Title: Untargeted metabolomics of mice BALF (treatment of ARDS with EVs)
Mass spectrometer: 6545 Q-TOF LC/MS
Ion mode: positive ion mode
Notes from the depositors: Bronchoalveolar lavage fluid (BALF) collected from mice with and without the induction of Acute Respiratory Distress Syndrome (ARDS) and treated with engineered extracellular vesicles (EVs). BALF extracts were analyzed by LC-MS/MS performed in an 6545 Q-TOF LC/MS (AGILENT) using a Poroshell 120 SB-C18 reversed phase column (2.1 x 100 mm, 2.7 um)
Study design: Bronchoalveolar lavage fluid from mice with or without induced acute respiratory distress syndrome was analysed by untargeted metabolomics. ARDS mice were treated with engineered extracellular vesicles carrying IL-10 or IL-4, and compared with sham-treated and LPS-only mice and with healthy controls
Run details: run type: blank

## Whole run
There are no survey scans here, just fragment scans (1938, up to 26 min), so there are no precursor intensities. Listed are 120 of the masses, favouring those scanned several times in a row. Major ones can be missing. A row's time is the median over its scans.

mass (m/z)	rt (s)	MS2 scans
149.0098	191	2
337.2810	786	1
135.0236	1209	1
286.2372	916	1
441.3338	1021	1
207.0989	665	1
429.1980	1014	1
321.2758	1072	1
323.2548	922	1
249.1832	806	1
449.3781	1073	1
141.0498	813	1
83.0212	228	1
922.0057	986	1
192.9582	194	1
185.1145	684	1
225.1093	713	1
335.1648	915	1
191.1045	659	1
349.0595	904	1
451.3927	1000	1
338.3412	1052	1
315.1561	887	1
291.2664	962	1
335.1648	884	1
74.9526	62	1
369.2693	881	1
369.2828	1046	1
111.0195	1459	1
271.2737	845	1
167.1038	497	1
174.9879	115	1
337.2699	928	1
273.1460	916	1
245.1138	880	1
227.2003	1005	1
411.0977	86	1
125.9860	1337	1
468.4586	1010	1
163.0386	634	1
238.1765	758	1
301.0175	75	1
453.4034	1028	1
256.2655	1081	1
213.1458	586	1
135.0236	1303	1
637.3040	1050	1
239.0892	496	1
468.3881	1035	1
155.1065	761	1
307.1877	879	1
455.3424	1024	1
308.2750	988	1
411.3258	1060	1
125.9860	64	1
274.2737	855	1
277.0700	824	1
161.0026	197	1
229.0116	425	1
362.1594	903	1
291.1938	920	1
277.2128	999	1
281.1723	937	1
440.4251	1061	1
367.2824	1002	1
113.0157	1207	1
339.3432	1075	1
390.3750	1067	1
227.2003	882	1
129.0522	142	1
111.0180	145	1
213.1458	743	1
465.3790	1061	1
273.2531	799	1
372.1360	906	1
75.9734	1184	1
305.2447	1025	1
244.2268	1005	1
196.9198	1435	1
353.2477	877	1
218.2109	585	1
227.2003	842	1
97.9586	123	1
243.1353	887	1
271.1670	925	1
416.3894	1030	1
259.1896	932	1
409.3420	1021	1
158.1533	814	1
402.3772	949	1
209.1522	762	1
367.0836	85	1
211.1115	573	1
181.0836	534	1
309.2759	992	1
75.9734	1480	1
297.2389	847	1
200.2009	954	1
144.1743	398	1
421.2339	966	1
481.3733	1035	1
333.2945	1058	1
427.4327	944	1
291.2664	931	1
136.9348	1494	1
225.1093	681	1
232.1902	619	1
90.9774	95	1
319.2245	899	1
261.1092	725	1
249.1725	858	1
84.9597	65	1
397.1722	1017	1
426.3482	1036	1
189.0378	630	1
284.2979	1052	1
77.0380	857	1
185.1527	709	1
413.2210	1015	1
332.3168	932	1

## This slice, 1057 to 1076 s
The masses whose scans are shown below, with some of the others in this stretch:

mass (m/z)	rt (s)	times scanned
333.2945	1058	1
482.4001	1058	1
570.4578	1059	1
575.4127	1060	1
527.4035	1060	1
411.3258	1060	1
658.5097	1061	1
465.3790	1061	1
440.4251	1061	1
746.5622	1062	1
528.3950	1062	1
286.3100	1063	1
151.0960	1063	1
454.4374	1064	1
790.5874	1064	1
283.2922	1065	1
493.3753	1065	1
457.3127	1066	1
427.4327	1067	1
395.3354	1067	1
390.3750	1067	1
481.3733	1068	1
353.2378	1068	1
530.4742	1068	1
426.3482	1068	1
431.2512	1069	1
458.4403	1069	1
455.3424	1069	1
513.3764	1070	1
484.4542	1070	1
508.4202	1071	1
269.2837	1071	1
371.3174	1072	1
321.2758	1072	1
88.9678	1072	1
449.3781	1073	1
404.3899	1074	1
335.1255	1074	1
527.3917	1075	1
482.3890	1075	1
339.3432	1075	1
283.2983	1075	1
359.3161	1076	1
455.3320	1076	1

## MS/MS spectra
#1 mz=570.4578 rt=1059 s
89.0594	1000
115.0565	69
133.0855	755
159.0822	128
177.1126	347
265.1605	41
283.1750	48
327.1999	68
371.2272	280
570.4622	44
Ion C29H64NO9+, likely [M+NH4]+ of C29H60O9; structure open. Likely class: Organooxygen compounds.
Chance of each structure for C29H60O9 [M+NH4]+:
26% CCCCCCCCCCCC(C)OCCOCCOCCOCCOCCOCCOCCOCCO
14% CCCCCCCCCCCCCOCCOCCOCCOCCOCCOCCOCCOCCO
4% CCCCCCCCCCC(CC)OCCOCCOCCOCCOCCOCCOCCOCCO (in silico)
3% CCCCCCC(CCCCCC)OCCOCCOCCOCCOCCOCCOCCOCCO (in silico)
53% none of these
Annotated peaks:
89.0594 = C4H9O2+
133.0855 = C6H13O3+
177.1126 = C8H17O4+
283.1750 = C12H27O7+
327.1999 = C14H31O8+
371.2272 = C16H35O9+ (loss of C13H29N)
570.4622 = C29H64NO9+ (precursor)

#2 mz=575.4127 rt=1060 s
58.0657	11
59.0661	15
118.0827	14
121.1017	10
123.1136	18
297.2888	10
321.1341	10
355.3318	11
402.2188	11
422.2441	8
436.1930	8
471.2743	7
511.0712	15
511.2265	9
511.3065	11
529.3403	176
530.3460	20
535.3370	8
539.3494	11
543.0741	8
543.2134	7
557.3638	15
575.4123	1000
Elutes with scan 1, and the two masses fit one molecule, C29H60O9, as [M+NH4]+ there and [M+Na]+ here. That would make the ion C29H60NaO9+.

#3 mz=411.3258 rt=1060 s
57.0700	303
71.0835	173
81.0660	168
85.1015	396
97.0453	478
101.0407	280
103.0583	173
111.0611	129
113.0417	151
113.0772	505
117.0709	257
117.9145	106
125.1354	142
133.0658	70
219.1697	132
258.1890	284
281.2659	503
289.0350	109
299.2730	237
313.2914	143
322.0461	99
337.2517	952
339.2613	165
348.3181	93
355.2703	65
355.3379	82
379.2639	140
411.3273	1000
No annotation.

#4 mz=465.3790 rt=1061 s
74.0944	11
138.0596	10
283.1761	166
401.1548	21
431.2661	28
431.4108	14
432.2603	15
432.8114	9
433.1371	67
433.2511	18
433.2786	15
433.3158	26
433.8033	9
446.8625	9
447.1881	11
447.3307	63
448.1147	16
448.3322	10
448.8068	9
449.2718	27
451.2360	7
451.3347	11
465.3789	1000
Composition C25H53O7+; not identified further. This scan alone may not settle the call.

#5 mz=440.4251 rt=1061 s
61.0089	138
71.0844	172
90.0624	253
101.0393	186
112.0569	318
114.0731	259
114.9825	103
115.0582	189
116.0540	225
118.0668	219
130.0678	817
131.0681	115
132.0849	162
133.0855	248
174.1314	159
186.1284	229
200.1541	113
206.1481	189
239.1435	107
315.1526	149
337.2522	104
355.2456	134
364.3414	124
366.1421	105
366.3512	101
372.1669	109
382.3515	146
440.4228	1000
Not annotated.

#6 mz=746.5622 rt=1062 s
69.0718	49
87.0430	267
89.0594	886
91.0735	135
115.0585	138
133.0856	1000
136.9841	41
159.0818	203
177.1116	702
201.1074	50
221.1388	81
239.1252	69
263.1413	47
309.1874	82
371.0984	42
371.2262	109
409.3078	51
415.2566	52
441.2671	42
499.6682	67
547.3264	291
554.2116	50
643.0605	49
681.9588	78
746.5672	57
Ion formula probably C37H80NO13+.
Chance of each structure for C37H76O13 [M+NH4]+:
29% CCCCCCCCCCCCCOCCOCCOCCOCCOCCOCCOCCOCCOCCOCCOCCOCCO
71% none of these
Annotated peaks:
87.0430 = C4H7O2+
89.0594 = C4H9O2+
133.0856 = C6H13O3+
159.0818 = C11H11O+
177.1116 = C8H17O4+
221.1388 = C10H21O5+
309.1874 = C21H25O2+
371.2262 = C16H35O9+
409.3078 = C28H41O2+
415.2566 = C18H39O10+
746.5672 = C37H80NO13+ (precursor)

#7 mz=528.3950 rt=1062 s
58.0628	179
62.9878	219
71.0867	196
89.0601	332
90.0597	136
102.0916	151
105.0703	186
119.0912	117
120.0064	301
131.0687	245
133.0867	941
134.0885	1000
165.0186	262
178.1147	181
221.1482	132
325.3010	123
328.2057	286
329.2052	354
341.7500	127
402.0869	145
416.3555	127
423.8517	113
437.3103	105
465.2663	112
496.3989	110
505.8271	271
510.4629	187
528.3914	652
No annotation.

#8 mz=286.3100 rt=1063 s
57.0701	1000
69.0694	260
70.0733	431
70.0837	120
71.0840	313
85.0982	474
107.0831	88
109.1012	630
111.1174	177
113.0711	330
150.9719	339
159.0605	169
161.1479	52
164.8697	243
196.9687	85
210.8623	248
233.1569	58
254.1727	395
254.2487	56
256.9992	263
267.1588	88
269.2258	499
No confident match or formula.

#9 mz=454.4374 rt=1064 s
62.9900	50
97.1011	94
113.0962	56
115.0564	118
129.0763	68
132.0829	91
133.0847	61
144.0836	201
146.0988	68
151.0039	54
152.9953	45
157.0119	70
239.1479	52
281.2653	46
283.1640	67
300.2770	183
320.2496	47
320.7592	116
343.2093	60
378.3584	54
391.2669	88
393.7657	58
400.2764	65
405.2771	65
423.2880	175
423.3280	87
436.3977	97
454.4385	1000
Unknown.

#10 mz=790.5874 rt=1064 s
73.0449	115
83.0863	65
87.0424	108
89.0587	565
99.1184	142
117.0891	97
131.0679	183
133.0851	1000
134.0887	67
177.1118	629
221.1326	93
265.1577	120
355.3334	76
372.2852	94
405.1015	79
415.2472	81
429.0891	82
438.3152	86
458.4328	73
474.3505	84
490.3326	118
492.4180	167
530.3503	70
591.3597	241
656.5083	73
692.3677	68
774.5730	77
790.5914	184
Ion formula probably C39H84NO14+. This scan alone may not settle the call.
Chance of each structure for C39H80O14 [M+NH4]+:
19% CCCCCCCCCCCCCOCCOCCOCCOCCOCCOCCOCCOCCOCCOCCOCCOCCOCCO
81% none of these
Annotated peaks:
83.0863 = C6H11+
89.0587 = C4H9O2+
133.0851 = C6H13O3+
177.1118 = C8H17O4+
221.1326 = C17H17+
265.1577 = C19H21O+
415.2472 = C25H35O5+
530.3503 = C24H52NO11+
591.3597 = C26H55O14+ (loss of C13H29N)
656.5083 = C37H70NO8+
790.5914 = C39H84NO14+ (precursor)

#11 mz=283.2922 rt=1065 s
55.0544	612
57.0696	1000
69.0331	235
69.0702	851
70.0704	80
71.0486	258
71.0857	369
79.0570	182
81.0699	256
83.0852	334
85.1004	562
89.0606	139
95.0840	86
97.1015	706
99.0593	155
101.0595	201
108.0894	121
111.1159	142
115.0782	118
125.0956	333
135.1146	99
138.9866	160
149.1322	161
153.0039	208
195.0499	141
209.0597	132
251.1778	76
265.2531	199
Unknown.

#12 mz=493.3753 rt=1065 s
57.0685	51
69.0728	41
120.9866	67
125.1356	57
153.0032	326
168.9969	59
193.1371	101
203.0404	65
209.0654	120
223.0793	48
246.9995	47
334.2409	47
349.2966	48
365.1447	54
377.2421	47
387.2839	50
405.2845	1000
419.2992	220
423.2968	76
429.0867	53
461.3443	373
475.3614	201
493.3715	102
Ion formula probably C26H53O8+.
Annotated peaks:
209.0654 = C7H13O7+
349.2966 = C19H41O5+ (loss of C7H12O3)
405.2845 = C21H41O7+ (loss of C5H12O)
419.2992 = C22H43O7+ (loss of C4H10O)
423.2968 = C21H43O8+ (loss of C5H10)
475.3614 = C26H51O7+ (loss of H2O)
493.3715 = C26H53O8+ (precursor)

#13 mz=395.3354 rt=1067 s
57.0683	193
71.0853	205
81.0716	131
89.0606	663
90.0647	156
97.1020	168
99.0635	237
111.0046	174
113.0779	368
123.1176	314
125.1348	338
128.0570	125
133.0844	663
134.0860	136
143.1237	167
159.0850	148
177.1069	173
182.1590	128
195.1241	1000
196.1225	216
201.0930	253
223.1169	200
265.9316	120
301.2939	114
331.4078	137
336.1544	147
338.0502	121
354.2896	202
Unknown.

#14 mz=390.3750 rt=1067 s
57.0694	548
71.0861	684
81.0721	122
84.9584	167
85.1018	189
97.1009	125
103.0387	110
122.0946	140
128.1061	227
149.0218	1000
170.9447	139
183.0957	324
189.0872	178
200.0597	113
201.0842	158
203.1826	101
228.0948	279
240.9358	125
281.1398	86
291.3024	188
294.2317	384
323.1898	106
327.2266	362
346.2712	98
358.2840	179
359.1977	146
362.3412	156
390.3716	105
Mass differences fit C2H4 to 362.3412.

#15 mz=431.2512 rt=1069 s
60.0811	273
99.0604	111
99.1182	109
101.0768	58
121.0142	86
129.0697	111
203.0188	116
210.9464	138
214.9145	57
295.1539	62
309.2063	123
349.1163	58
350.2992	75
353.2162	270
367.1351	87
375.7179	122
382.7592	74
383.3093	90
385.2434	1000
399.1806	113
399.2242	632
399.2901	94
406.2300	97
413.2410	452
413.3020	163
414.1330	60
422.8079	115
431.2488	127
Ion formula probably C28H32FN2O+.
Annotated peaks:
60.0811 = C3H10N+
99.0604 = C6H8F+
99.1182 = C7H15+
101.0768 = C6H10F+
129.0697 = C10H9+
399.2242 = C27H28FN2+ (loss of CH4O)
413.2410 = C28H30FN2+ (loss of H2O)
431.2488 = C28H32FN2O+ (precursor)

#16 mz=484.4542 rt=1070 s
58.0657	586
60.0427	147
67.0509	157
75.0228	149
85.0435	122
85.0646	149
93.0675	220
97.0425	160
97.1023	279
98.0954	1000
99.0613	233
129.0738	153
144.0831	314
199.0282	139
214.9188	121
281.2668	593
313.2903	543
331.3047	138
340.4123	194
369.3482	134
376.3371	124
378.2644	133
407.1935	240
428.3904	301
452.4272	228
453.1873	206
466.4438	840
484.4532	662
Mass differences fit H2O to 466.4438, CH4O to 452.4272, C4H8 to 428.3904.

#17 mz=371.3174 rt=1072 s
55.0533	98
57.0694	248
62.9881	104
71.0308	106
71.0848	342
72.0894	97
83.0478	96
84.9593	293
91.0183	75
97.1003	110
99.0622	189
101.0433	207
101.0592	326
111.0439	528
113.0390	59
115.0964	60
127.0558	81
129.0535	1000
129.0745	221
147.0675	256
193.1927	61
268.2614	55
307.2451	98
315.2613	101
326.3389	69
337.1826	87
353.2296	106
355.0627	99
Composition C22H43O4+; not identified further.
Annotated peaks:
55.0533 = C4H7+
57.0694 = C4H9+
71.0848 = C5H11+
97.1003 = C7H13+
101.0592 = C5H9O2+
111.0439 = C6H7O2+
129.0535 = C6H9O3+

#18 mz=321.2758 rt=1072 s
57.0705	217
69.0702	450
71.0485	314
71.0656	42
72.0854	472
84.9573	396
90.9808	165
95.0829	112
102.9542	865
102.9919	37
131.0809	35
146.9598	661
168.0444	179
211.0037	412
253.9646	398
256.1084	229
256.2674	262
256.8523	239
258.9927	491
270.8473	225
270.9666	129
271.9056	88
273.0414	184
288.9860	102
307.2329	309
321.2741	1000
Not annotated.

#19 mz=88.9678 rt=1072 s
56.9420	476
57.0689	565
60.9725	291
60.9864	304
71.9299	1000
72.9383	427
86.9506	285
Reads as inorganic or metal-containing ion.

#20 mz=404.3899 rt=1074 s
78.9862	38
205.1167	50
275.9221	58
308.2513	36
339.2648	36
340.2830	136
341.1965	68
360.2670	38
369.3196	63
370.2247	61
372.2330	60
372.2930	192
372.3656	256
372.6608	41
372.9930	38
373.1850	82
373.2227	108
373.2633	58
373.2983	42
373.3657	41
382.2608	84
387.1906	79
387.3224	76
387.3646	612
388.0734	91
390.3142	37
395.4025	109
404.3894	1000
Ion formula probably C27H50NO+.

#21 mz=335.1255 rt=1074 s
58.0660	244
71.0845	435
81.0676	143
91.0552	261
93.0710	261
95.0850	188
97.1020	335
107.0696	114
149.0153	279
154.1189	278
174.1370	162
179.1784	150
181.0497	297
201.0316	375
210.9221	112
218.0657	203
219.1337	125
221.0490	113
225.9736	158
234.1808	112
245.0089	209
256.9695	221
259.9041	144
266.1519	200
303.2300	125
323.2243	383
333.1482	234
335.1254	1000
Ion formula probably C19H20NaO4+. Another ion of the same compound would help confirm this.

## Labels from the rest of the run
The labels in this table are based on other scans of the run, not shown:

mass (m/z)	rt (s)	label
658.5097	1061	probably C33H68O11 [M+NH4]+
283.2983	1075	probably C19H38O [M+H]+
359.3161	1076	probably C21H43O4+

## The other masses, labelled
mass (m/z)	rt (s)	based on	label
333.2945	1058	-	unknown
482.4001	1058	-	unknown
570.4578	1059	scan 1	probably C29H60O9 [M+NH4]+
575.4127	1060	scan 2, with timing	probably [M+Na]+ of the molecule that gives 570.4578 (C29H60O9)
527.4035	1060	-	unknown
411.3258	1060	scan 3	unknown
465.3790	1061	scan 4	probably C25H53O7+
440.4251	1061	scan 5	unknown
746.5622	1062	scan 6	tentatively C37H80NO13+
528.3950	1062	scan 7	unknown
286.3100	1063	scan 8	unknown
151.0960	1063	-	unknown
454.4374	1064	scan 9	unknown
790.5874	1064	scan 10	tentatively C39H84NO14+
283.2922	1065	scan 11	unknown
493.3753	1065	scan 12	tentatively C26H53O8+
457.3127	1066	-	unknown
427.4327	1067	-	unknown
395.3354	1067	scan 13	unknown
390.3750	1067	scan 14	unknown
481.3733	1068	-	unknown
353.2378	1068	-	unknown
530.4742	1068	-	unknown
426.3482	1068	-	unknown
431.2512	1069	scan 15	tentatively C28H32FN2O+
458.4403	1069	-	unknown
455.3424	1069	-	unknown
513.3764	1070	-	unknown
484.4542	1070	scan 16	unknown
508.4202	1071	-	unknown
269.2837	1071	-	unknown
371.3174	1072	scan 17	C22H43O4+
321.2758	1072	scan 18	unknown
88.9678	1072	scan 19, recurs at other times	probably an inorganic or metal-containing ion (perhaps background, or a peak's tail)
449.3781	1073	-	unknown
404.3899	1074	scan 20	tentatively C27H50NO+
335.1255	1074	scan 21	tentatively C19H20NaO4+
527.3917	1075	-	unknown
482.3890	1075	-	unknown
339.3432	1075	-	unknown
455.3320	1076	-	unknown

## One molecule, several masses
- At 1059 s, 2 masses probably come from one molecule, C29H60O9: 570.4578 [M+NH4]+ and 575.4127 [M+Na]+.